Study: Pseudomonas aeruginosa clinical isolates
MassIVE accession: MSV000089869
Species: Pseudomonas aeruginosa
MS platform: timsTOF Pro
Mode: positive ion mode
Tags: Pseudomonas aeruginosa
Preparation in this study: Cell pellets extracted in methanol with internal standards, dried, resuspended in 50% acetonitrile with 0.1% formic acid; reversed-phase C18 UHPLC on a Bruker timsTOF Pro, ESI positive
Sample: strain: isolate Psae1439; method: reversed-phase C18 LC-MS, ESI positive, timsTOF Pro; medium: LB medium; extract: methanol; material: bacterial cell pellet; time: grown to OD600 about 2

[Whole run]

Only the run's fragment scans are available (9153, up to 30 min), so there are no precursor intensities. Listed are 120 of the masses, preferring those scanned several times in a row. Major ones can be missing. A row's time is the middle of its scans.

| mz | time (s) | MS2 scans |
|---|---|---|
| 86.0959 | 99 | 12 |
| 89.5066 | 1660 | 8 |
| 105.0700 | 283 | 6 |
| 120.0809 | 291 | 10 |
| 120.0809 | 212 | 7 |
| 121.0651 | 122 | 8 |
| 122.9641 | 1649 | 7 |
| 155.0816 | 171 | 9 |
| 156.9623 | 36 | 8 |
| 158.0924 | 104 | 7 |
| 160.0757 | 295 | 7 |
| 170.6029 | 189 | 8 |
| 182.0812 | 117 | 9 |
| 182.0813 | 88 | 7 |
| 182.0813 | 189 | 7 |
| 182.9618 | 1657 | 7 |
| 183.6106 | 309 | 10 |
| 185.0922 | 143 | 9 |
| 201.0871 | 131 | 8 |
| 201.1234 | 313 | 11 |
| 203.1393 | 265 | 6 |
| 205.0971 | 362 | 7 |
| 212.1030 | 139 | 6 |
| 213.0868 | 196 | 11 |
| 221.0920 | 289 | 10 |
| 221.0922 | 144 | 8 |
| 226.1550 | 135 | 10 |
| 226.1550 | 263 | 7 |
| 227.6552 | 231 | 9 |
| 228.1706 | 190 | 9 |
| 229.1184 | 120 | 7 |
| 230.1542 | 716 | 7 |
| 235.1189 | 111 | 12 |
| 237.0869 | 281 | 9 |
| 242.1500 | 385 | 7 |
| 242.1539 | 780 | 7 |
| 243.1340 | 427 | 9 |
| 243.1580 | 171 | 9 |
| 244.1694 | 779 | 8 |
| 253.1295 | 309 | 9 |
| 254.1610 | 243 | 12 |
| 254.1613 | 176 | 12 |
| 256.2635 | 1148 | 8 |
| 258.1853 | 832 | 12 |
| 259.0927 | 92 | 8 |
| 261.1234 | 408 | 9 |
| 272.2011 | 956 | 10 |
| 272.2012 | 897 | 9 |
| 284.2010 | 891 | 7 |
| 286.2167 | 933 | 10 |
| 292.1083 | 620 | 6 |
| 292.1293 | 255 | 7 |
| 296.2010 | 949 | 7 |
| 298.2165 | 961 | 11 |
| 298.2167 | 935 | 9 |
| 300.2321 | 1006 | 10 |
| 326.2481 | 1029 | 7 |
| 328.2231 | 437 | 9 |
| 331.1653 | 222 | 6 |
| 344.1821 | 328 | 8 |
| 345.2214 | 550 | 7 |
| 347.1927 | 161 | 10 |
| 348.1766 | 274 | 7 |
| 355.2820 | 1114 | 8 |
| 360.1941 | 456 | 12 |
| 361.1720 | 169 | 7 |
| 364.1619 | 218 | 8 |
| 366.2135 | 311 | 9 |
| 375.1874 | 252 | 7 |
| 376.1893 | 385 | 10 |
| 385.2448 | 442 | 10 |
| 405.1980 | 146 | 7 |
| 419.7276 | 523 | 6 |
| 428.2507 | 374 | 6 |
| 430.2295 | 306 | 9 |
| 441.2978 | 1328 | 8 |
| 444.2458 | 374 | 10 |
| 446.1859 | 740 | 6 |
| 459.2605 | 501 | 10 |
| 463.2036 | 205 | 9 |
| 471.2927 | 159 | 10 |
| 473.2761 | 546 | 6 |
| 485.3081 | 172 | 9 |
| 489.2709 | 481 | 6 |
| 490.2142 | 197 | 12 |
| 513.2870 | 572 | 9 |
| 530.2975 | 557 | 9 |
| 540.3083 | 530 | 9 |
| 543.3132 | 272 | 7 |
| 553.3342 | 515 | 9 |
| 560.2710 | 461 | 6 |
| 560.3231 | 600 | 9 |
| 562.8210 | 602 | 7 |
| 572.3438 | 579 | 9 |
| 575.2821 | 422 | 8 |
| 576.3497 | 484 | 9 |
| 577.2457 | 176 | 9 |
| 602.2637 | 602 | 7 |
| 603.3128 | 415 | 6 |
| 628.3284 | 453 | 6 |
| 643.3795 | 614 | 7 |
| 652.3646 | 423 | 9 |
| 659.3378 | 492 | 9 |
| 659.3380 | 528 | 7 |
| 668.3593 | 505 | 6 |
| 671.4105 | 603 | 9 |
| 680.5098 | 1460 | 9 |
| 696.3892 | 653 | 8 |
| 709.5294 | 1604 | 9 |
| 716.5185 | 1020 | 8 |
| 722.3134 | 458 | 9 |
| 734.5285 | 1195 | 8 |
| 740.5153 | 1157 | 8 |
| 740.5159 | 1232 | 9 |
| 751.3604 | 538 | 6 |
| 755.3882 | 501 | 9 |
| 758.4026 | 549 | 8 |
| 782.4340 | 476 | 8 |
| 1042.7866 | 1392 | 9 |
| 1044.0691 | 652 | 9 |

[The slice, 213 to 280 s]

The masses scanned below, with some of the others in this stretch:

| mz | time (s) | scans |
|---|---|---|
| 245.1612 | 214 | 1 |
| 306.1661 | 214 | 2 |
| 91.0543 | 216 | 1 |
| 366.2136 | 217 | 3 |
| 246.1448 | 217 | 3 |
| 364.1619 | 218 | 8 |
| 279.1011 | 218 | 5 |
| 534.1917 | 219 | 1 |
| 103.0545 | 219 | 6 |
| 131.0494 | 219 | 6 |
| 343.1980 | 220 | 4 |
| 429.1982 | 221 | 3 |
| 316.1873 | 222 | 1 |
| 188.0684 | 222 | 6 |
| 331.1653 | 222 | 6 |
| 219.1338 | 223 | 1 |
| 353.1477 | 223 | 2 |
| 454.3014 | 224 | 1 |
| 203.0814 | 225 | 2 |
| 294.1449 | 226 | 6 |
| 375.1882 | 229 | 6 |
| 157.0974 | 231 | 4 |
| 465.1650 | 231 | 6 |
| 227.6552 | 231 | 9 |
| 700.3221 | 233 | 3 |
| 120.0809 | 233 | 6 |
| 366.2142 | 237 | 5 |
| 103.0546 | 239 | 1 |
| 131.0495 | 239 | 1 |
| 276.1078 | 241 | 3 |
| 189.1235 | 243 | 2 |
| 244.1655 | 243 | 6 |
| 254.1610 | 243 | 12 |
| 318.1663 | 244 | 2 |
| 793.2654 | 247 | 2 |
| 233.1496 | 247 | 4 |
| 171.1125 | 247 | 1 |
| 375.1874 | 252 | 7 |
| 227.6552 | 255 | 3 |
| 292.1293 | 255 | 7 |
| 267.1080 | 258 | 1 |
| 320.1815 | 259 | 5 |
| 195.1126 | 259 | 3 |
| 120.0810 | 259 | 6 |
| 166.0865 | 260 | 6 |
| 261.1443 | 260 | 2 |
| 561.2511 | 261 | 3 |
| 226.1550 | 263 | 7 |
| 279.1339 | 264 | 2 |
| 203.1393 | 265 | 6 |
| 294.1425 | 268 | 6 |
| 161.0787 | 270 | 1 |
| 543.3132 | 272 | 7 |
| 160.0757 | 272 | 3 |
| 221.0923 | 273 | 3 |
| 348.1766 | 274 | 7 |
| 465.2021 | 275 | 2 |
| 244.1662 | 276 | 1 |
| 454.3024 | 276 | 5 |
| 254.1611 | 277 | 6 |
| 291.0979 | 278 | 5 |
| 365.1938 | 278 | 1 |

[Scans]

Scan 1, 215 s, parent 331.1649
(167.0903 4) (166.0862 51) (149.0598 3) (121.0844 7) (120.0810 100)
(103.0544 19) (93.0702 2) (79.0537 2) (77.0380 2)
Composition C18H23N2O4+; not identified further.
Peak formulas, by exact mass:
166.0862 C9H12NO2+
120.0810 C8H10N+
103.0544 C8H7+

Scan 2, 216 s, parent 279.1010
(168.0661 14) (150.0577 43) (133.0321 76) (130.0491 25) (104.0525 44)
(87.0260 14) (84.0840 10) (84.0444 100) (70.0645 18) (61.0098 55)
[M+H]+ of C10H18N2O5S, probably gamma-Glutamylmethionine, CSCCC(NC(=O)CCC(N)C(=O)O)C(=O)O.
Structure candidates for C10H18N2O5S [M+H]+, most likely first:
gamma-Glutamylmethionine, CSCCC(NC(=O)CCC(N)C(=O)O)C(=O)O 0.77
something else 0.23
Peak formulas, by exact mass:
168.0661 C8H10NO3+
150.0577 C5H12NO2S+ (piece *NC(CCSC)C(=O)O)
133.0321 C5H9O2S+ (piece *C(CCSC)C(=O)O)
130.0491 C5H8NO3+ (piece *C(=O)CCC(N)C(=O)O)
104.0525 C4H10NS+
87.0260 C4H7S+
84.0444 C4H6NO+
70.0645 C4H8N+
61.0098 C2H5S+

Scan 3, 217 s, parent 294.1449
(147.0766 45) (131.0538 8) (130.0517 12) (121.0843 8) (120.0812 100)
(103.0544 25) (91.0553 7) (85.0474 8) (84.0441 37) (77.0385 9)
[M+H]+ of C14H19N3O4; probably Phe-Gln, NC(=O)CCC(NC(=O)C(N)Cc1ccccc1)C(=O)O or a near isomer.
Peak formulas, by exact mass:
147.0766 C5H11N2O3+
130.0517 C8H6N2+•
120.0812 C8H10N+
103.0544 C8H7+
91.0553 C7H7+
84.0441 C4H6NO+
77.0385 C6H5+

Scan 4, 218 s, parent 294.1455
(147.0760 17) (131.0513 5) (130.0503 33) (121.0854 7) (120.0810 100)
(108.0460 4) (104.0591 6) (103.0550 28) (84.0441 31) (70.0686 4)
[M+H]+ of C14H19N3O4; probably Phe-Gln, NC(=O)CCC(NC(=O)C(N)Cc1ccccc1)C(=O)O or a near isomer. Likely class: Carboxylic acids and derivatives.
Peak formulas, by exact mass:
147.0760 C5H11N2O3+
130.0503 C5H8NO3+
120.0810 C8H10N+
103.0550 C8H7+
84.0441 C4H6NO+

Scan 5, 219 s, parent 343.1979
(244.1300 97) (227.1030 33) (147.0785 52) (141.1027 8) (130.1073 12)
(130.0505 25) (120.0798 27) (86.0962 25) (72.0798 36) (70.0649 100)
Tentatively Val-Pro-Gln, CC(C)C(N)C(=O)N1CCCC1C(=O)NC(CCC(N)=O)C(=O)O or a related isomer (C15H26N4O5, [M+H]+).
Peak formulas, by exact mass:
244.1300 C10H18N3O4+ (C5H9NO lost)
227.1030 C10H15N2O4+
147.0785 C8H9N3+•
141.1027 C7H13N2O+
130.0505 C5H8NO3+
86.0962 C5H12N+
70.0649 C4H8N+

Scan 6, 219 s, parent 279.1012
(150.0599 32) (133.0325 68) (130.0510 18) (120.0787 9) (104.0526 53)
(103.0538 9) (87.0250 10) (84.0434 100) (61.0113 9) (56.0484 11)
Composition C10H19N2O5S+; not identified further. A better scan would help confirm this.

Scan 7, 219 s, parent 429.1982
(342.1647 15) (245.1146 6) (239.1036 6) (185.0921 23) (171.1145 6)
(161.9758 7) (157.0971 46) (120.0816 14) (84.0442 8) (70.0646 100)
Ion formula probably C18H29N4O8+. A better scan would help confirm this.
Peak formulas, by exact mass:
342.1647 C15H24N3O6+ (C3H5NO2 lost)
245.1146 C10H17N2O5+
239.1036 C11H15N2O4+
185.0921 C8H13N2O3+
157.0971 C7H13N2O2+
120.0816 C8H10N+
84.0442 C4H6NO+
70.0646 C4H8N+

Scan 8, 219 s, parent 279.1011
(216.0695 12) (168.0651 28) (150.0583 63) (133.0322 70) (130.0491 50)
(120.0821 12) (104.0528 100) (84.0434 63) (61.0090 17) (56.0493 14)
[M+H]+ of C10H18N2O5S, probably gamma-Glutamylmethionine, CSCCC(NC(=O)CCC(N)C(=O)O)C(=O)O. Likely class: Carboxylic acids and derivatives.
Structure candidates for C10H18N2O5S [M+H]+, most likely first:
gamma-Glutamylmethionine, CSCCC(NC(=O)CCC(N)C(=O)O)C(=O)O 0.74
something else 0.26
Peak formulas, by exact mass:
216.0695 C9H14NO3S+ (CH5NO2 lost)
168.0651 C8H10NO3+
150.0583 C5H12NO2S+ (piece *NC(CCSC)C(=O)O)
133.0322 C5H9O2S+ (piece *C(CCSC)C(=O)O)
130.0491 C5H8NO3+ (piece *C(=O)CCC(N)C(=O)O)
104.0528 C4H10NS+
56.0493 C3H6N+

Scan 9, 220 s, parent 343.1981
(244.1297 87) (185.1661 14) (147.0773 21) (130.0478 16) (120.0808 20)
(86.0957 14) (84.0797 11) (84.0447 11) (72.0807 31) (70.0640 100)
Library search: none. Formula: undetermined. Fragments with one fitting formula: 120.0808 C8H10N+, 86.0957 C5H12N+, 84.0447 C4H6NO+, 72.0807 C4H10N+.

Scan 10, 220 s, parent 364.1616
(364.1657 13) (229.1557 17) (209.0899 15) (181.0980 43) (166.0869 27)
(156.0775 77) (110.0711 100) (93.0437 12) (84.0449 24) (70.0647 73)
C16H22N5O5+; most likely C16H21N5O5 as [M+H]+. No structure assigned.
Structure candidates, most likely first:
O=C1CCC(C(=O)N2CCCC2C(=O)NC(Cc2cnc[nH]2)C(=O)O)N1 as [M+H]+ (in silico) 0.17
NC(CCC(=O)O)C(=O)N1CCCC1C(=O)NC(Cc1cnc[nH]1)C(=O)O as [M+H-H2O]+ 0.08
O=C1CCC(C(=O)NC(CC2C=NC=N2)C(=O)N2CCCC2C(=O)O)N1 as [M+H]+ 0.03
something else 0.72
Peak formulas, by exact mass:
364.1657 precursor
209.0899 C8H11N5O2+•
181.0980 C9H13N2O2+
166.0869 C9H12NO2+
156.0775 C6H10N3O2+
110.0711 C5H8N3+
84.0449 C4H6NO+
70.0647 C4H8N+

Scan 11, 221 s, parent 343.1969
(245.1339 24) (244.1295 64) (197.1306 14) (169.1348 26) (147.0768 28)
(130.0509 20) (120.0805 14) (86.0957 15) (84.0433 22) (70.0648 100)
Tentatively Val-Pro-Gln, CC(C)C(N)C(=O)N1CCCC1C(=O)NC(CCC(N)=O)C(=O)O or a related isomer (C15H26N4O5, [M+H]+). Likely class: Carboxylic acids and derivatives.
Peak formulas, by exact mass:
244.1295 C10H18N3O4+ (C5H9NO lost)
147.0768 C5H11N2O3+
130.0509 C5H8NO3+
120.0805 C8H10N+
86.0957 C5H12N+
70.0648 C4H8N+

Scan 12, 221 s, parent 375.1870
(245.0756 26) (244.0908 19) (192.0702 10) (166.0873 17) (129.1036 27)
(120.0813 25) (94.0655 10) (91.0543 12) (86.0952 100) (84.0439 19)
Composition C15H27N4O7+; not identified further. A better scan would help confirm this.

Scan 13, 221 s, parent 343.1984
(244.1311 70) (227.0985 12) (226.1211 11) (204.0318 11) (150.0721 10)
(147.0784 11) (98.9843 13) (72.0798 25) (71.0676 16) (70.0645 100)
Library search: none. Formula: undetermined. Fragments with one fitting formula: 70.0645 C4H8N+.

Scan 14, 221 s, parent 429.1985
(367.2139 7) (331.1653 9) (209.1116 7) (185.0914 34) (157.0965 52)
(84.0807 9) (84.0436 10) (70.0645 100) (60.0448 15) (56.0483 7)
Ion formula probably C18H29N4O8+. A better scan would help confirm this.
Peak formulas, by exact mass:
185.0914 C8H13N2O3+
157.0965 C7H13N2O2+
84.0807 C5H10N+
84.0436 C4H6NO+
70.0645 C4H8N+
60.0448 C2H6NO+

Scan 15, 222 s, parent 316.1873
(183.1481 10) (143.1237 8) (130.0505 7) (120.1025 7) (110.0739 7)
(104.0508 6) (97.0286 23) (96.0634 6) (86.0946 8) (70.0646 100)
C14H26N3O5+; most likely C14H25N3O5 as [M+H]+. No structure assigned.
Structure candidates for C14H25N3O5 [M+H]+, most likely first:
Pro-Ile-Ser, CCC(C)C(NC(=O)C1CCCN1)C(=O)NC(CO)C(=O)O 0.15
Pro-Ser-Ile, CCC(C)C(NC(=O)C(CO)NC(=O)C1CCCN1)C(=O)O 0.10
Pro-Thr-Val, CC(C)C(NC(=O)C(NC(=O)C1CCCN1)C(C)O)C(=O)O 0.09
something else 0.66
Peak formulas, by exact mass:
130.0505 C5H8NO3+
120.1025 C5H14NO2+
97.0286 C5H5O2+
70.0646 C4H8N+

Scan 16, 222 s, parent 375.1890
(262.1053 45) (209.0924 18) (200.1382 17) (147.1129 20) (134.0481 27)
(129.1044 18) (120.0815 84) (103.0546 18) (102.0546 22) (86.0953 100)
C15H27N4O7+; most likely C15H26N4O7 as [M+H]+. No structure assigned. A better scan would help confirm this.
Structure candidates for C15H26N4O7 [M+H]+, most likely first:
Leu-Asn-Glu, CC(C)CC(N)C(=O)NC(CC(N)=O)C(=O)NC(CCC(=O)O)C(=O)O 0.19
Ile-Asn-Glu, CCC(C)C(N)C(=O)NC(CC(N)=O)C(=O)NC(CCC(=O)O)C(=O)O 0.04
something else 0.77
Peak formulas, by exact mass:
209.0924 C10H13N2O3+
147.1129 C6H15N2O2+
134.0481 C7H6N2O+•
120.0815 C8H10N+
103.0546 C8H7+
102.0546 C4H8NO2+

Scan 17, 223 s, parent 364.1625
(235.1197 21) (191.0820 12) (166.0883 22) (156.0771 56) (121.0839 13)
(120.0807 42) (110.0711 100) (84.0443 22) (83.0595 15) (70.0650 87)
C16H22N5O5+; most likely C16H21N5O5 as [M+H]+. No structure assigned.
Peak formulas, by exact mass:
235.1197 C11H15N4O2+
191.0820 C10H11N2O2+
156.0771 C6H10N3O2+
120.0807 C8H10N+
110.0711 C5H8N3+
84.0443 C4H6NO+
83.0595 C4H7N2+
70.0650 C4H8N+

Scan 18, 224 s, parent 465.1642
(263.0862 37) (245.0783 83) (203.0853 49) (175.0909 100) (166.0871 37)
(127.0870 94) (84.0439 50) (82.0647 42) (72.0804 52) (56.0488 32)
C17H29N4O9S+; most likely C17H28N4O9S as [M+H]+. No structure assigned.
Structure candidates for C17H28N4O9S [M+H]+, most likely first:
CSCCC(NC(=O)C(C)N)C(=O)NC(CCC(=O)O)C(=O)NC(CC(=O)O)C(=O)O (in silico) 0.17
something else 0.83
Peak formulas, by exact mass:
175.0909 C7H15N2OS+
166.0871 C9H12NO2+
127.0870 C6H11N2O+
84.0439 C4H6NO+
82.0647 C5H8N+
72.0804 C4H10N+
56.0488 C3H6N+

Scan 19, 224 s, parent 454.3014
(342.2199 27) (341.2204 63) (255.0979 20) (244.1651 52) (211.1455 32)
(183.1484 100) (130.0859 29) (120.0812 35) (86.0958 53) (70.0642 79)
Ion formula probably C22H40N5O5+.
Peak formulas, by exact mass:
255.0979 C11H15N2O5+
244.1651 C11H22N3O3+
130.0859 C6H12NO2+
120.0812 C8H10N+
86.0958 C5H12N+

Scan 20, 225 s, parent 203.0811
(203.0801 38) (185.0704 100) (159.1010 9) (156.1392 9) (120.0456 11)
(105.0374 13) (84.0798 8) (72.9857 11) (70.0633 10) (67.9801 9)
C11H11N2O2+; most likely C11H10N2O2 as [M+H]+. No structure assigned.
Structure candidates for C11H10N2O2 [M+H]+, most likely first:
Vasicinone, O=c1c2ccccc2nc2n1CCC2O 0.43
3-acetyl-2-amino-1H-quinolin-4-one, CC(=O)c1c(N)[nH]c2ccccc2c1=O 0.10
something else 0.47
Peak formulas, by exact mass:
203.0801 precursor
185.0704 C11H9N2O+ (H2O lost)

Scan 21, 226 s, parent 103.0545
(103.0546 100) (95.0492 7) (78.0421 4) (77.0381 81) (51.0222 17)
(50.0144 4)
Composition C8H7+; not identified further.
Peak formulas, by exact mass:
103.0546 precursor
77.0381 C6H5+ (C2H2 lost)
51.0222 C4H3+ (C4H4 lost)

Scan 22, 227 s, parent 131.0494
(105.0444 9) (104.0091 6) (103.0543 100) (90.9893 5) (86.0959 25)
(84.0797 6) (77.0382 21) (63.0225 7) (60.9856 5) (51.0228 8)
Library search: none. Formula: undetermined. Losses from the precursor: CO to 103.0543. Fragments with one fitting formula: 103.0543 C8H7+, 77.0382 C6H5+, 63.0225 C5H3+, 51.0228 C4H3+.

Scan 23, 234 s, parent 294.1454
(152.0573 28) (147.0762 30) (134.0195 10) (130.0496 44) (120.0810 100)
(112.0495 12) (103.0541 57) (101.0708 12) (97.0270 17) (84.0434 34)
C14H20N3O4+; most likely C14H19N3O4 as [M+H]+. No structure assigned.
Structure candidates for C14H19N3O4 [M+H]+, most likely first:
Phe-Gln, NC(=O)CCC(NC(=O)C(N)Cc1ccccc1)C(=O)O 0.21
Phe-Gly-Ala, CC(NC(=O)CNC(=O)C(N)Cc1ccccc1)C(=O)O 0.08
something else 0.71
Peak formulas, by exact mass:
152.0573 C7H8N2O2+•
147.0762 C5H11N2O3+
130.0496 C5H8NO3+
120.0810 C8H10N+
103.0541 C8H7+
101.0708 C4H9N2O+
97.0270 C3H3N3O+•

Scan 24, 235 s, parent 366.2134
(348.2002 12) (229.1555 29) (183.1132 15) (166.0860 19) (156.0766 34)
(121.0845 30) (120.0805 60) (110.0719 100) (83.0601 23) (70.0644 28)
C17H28N5O4+; most likely C17H27N5O4 as [M+H]+. No structure assigned.
Peak formulas, by exact mass:
229.1555 C11H21N2O3+
183.1132 C9H15N2O2+
166.0860 C9H12NO2+
156.0766 C6H10N3O2+
120.0805 C8H10N+
110.0719 C5H8N3+
83.0601 C4H7N2+
70.0644 C4H8N+

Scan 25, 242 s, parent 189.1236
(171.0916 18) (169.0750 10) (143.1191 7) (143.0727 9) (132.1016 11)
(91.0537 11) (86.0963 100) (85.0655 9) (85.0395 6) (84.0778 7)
C8H17N2O3+; most likely C8H16N2O3 as [M+H]+. No structure assigned.
Peak formulas, by exact mass:
132.1016 C6H14NO2+ (C2H3NO lost)
91.0537 C7H7+
86.0963 C5H12N+
85.0655 C5H9O+
85.0395 C3H5N2O+

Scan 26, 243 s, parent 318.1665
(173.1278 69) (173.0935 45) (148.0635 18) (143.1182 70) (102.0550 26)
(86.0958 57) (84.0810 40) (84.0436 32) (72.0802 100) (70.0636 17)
C13H24N3O6+; most likely C13H23N3O6 as [M+H]+. No structure assigned.
Peak formulas, by exact mass:
173.1278 C8H17N2O2+
148.0635 C8H8N2O+•
143.1182 C7H15N2O+
102.0550 C4H8NO2+
86.0958 C5H12N+
84.0810 C5H10N+
84.0436 C4H6NO+
72.0802 C4H10N+

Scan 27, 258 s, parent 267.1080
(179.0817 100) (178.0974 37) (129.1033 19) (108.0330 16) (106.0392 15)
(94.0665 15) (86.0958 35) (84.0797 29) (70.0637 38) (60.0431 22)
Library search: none. Formula: undetermined. Fragments with one fitting formula: 86.0958 C5H12N+.

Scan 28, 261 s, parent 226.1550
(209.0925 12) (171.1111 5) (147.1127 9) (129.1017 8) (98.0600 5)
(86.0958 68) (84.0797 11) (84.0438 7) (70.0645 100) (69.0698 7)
Composition C11H20N3O2+; not identified further.
Peak formulas, by exact mass:
147.1127 C6H15N2O2+ (C5H5N lost)
129.1017 C6H13N2O+ (C5H7NO lost)
98.0600 C5H8NO+
86.0958 C5H12N+
84.0438 C4H6NO+
70.0645 C4H8N+
69.0698 C5H9+

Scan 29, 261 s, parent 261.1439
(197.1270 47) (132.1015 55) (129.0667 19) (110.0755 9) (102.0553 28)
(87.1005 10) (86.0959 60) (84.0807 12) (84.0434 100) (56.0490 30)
C11H21N2O5+; most likely C11H20N2O5 as [M+H]+. No structure assigned. A better scan would help confirm this.
Structure candidates for C11H20N2O5 [M+H]+, most likely first:
gamma-Glu-Ile, CCC(C)C(NC(=O)CCC(N)C(=O)O)C(=O)O 0.08
Glu-Leu, CC(C)CC(NC(=O)C(N)CCC(=O)O)C(=O)O 0.07
gamma-Glutamylleucine, CC(C)CC(NC(=O)CCC(N)C(=O)O)C(=O)O 0.06
2-[[(4S)-4-amino-4-carboxybutanoyl]amino]hexanoic acid, CCCCC(NC(=O)CCC(N)C(=O)O)C(=O)O 0.03
something else 0.76
Peak formulas, by exact mass:
132.1015 C6H14NO2+
129.0667 C5H9N2O2+
102.0553 C4H8NO2+
86.0959 C5H12N+
84.0807 C5H10N+
56.0490 C3H6N+

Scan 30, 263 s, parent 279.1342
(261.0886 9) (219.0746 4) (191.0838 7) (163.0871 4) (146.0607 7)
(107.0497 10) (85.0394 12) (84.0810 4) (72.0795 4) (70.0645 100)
Tentatively prolyltyrosine, O=C(O)C(Cc1ccc(O)cc1)NC(=O)C1CCCN1 or a related isomer (C14H18N2O4, [M+H]+). Likely class: Carboxylic acids and derivatives.
Peak formulas, by exact mass:
146.0607 C9H8NO+
107.0497 C7H7O+
85.0394 C3H5N2O+
70.0645 C4H8N+

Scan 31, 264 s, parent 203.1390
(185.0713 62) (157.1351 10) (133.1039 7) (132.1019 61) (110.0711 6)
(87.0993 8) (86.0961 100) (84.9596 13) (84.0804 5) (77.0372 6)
C9H19N2O3+; most likely C9H18N2O3 as [M+H]+. No structure assigned. Likely class: Carboxylic acids and derivatives.
Structure candidates for C9H18N2O3 [M+H]+, most likely first:
Ala-Leu, CC(C)CC(NC(=O)C(C)N)C(=O)O 0.34
Ala-Ile, CCC(C)C(NC(=O)C(C)N)C(=O)O 0.19
H-Beta-Ala-Leu-OH, CC(C)CC(NC(=O)CCN)C(=O)O 0.05
something else 0.42
Peak formulas, by exact mass:
132.1019 C6H14NO2+ (C3H5NO lost)
86.0961 C5H12N+
84.0804 C5H10N+

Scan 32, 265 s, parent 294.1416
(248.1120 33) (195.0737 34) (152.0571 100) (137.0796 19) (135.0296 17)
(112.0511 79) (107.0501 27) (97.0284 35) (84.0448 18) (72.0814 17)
[M+H]+ of C10H15N9O2, probably NNC(=O)c1nnn(-c2nonc2N)c1CN1CCCC1.
Structure candidates for C10H15N9O2 [M+H]+, most likely first:
NNC(=O)c1nnn(-c2nonc2N)c1CN1CCCC1 0.71
something else 0.29
Peak formulas, by exact mass:
248.1120 C9H12N8O+•
152.0571 C5H6N5O+
135.0296 C5H3N4O+
112.0511 C4H6N3O+
84.0448 C4H6NO+
72.0814 C4H10N+ (piece *N1CCCC1)

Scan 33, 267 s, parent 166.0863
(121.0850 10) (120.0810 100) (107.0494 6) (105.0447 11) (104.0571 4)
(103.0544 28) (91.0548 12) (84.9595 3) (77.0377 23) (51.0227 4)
Best structure, with high confidence: Phenylalanine, NC(Cc1ccccc1)C(=O)O (C9H11NO2, [M+H]+).
Structure candidates for C9H11NO2 [M+H]+, most likely first:
Phenylalanine, NC(Cc1ccccc1)C(=O)O 0.92
something else 0.08
Peak formulas, by exact mass:
120.0810 C8H10N+ phenylalanine immonium
107.0494 C7H7O+ (C2H5NO lost)
103.0544 C8H7+ (CH5NO2 lost)
91.0548 C7H7+ benzyl/tropylium
77.0377 C6H5+ phenyl

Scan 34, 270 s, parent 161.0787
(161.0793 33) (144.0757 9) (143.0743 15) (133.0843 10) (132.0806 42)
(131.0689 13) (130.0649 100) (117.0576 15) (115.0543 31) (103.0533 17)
C10H10NO+; most likely C10H9NO as [M+H]+. No structure assigned. The selected precursor is its M+1 isotope peak.

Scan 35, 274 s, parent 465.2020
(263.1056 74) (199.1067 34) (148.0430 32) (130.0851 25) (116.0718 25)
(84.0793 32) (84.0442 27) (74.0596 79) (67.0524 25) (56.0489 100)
C18H33N4O8S+; most likely C18H32N4O8S as [M+H]+. No structure assigned. A better scan would help confirm this.
Structure candidates for C18H32N4O8S [M+H]+, most likely first:
CC(O)C(N)C(=O)NC(C(=O)NC(CCS(C)=O)C(=O)N1CCCC1C(=O)O)C(C)O (in silico) 0.11
something else 0.89
Peak formulas, by exact mass:
263.1056 C10H19N2O4S+
148.0430 C5H10NO2S+
84.0442 C4H6NO+
74.0596 C3H8NO+
56.0489 C3H6N+

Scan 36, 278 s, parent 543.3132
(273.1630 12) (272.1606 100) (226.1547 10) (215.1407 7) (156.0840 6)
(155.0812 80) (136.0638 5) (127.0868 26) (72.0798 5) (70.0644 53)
Composition C24H43N6O8+; not identified further. Likely class: Polypeptides.
Peak formulas, by exact mass:
272.1606 C12H22N3O4+
226.1547 C11H20N3O2+
155.0812 C7H11N2O2+
127.0868 C6H11N2O+
70.0644 C4H8N+

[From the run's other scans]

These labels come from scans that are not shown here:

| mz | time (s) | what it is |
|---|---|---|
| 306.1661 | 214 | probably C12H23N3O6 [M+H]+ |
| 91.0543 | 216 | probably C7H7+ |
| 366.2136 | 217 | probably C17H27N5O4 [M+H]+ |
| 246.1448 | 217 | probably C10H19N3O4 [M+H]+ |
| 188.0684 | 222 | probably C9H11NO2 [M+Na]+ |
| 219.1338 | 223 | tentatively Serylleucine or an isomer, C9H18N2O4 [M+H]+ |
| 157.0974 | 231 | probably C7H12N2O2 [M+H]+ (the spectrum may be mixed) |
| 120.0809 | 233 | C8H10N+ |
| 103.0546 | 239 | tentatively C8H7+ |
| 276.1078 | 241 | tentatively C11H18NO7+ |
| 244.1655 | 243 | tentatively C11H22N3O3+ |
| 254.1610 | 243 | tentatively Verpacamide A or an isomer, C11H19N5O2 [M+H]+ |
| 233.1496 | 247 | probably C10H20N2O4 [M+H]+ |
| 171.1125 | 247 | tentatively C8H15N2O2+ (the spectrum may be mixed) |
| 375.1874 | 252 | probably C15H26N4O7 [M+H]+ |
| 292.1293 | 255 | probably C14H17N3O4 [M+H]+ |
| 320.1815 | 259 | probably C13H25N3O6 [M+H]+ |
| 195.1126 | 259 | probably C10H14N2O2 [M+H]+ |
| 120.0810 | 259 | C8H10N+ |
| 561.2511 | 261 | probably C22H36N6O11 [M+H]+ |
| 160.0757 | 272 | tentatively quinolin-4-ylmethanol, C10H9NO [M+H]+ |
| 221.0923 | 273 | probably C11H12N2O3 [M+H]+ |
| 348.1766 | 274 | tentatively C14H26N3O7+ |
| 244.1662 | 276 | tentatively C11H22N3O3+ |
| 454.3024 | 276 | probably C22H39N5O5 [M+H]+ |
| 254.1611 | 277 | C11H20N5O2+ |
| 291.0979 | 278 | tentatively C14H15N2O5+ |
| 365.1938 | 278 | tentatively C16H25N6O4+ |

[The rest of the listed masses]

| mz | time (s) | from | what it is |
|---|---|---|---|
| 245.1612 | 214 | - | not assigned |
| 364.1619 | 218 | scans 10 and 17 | probably C16H21N5O5 [M+H]+ |
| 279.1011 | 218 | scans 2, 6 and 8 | likely gamma-Glutamylmethionine, C10H18N2O5S [M+H]+ |
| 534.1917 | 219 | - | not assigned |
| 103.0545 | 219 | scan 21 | C8H7+ |
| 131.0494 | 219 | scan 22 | not assigned |
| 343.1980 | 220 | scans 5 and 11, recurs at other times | tentatively Val-Pro-Gln or an isomer, C15H26N4O5 [M+H]+ (perhaps background, or a peak's tail) |
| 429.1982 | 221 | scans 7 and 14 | tentatively C18H29N4O8+ |
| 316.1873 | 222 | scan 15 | probably C14H25N3O5 [M+H]+ |
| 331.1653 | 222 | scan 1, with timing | probably [2M+H]+ of the molecule that gives 188.0684 (C9H11NO2) |
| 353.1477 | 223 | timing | probably [2M+Na]+ of the molecule that gives 188.0684 (C9H11NO2) |
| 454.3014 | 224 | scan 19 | tentatively C22H40N5O5+ |
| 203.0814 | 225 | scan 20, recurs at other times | probably C11H10N2O2 [M+H]+ (perhaps background, or a peak's tail) |
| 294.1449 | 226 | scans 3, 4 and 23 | likely Phe-Gln or an isomer, C14H19N3O4 [M+H]+ |
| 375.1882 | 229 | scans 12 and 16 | probably C15H26N4O7 [M+H]+ |
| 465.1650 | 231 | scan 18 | probably C17H28N4O9S [M+H]+ |
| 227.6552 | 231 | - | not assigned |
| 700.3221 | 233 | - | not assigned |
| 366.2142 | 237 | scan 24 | probably C17H27N5O4 [M+H]+ |
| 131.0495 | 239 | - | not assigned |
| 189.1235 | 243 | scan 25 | probably C8H16N2O3 [M+H]+ |
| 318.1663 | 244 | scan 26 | probably C13H23N3O6 [M+H]+ |
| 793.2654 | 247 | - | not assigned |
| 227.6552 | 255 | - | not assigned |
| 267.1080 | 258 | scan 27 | not assigned |
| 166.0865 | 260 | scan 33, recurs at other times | Phenylalanine, C9H11NO2 [M+H]+ (perhaps background, or a peak's tail) |
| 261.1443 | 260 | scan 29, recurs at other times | probably C11H20N2O5 [M+H]+ (perhaps background, or a peak's tail) |
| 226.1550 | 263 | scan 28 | C11H20N3O2+ |
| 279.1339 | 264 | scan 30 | tentatively prolyltyrosine or an isomer, C14H18N2O4 [M+H]+ |
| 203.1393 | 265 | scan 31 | probably C9H18N2O3 [M+H]+ |
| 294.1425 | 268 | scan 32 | likely NNC(=O)c1nnn(-c2nonc2N)c1CN1CCCC1, C10H15N9O2 [M+H]+ |
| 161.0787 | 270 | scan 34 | perhaps an isotope peak of C10H10NO+ |
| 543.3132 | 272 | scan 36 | C24H43N6O8+ |
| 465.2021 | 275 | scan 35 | probably C18H32N4O8S [M+H]+ |

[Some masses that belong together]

- At 222 s, 3 masses probably come from one molecule, C9H11NO2: 188.0684 [M+Na]+, 331.1653 [2M+H]+ and 353.1477 [2M+Na]+.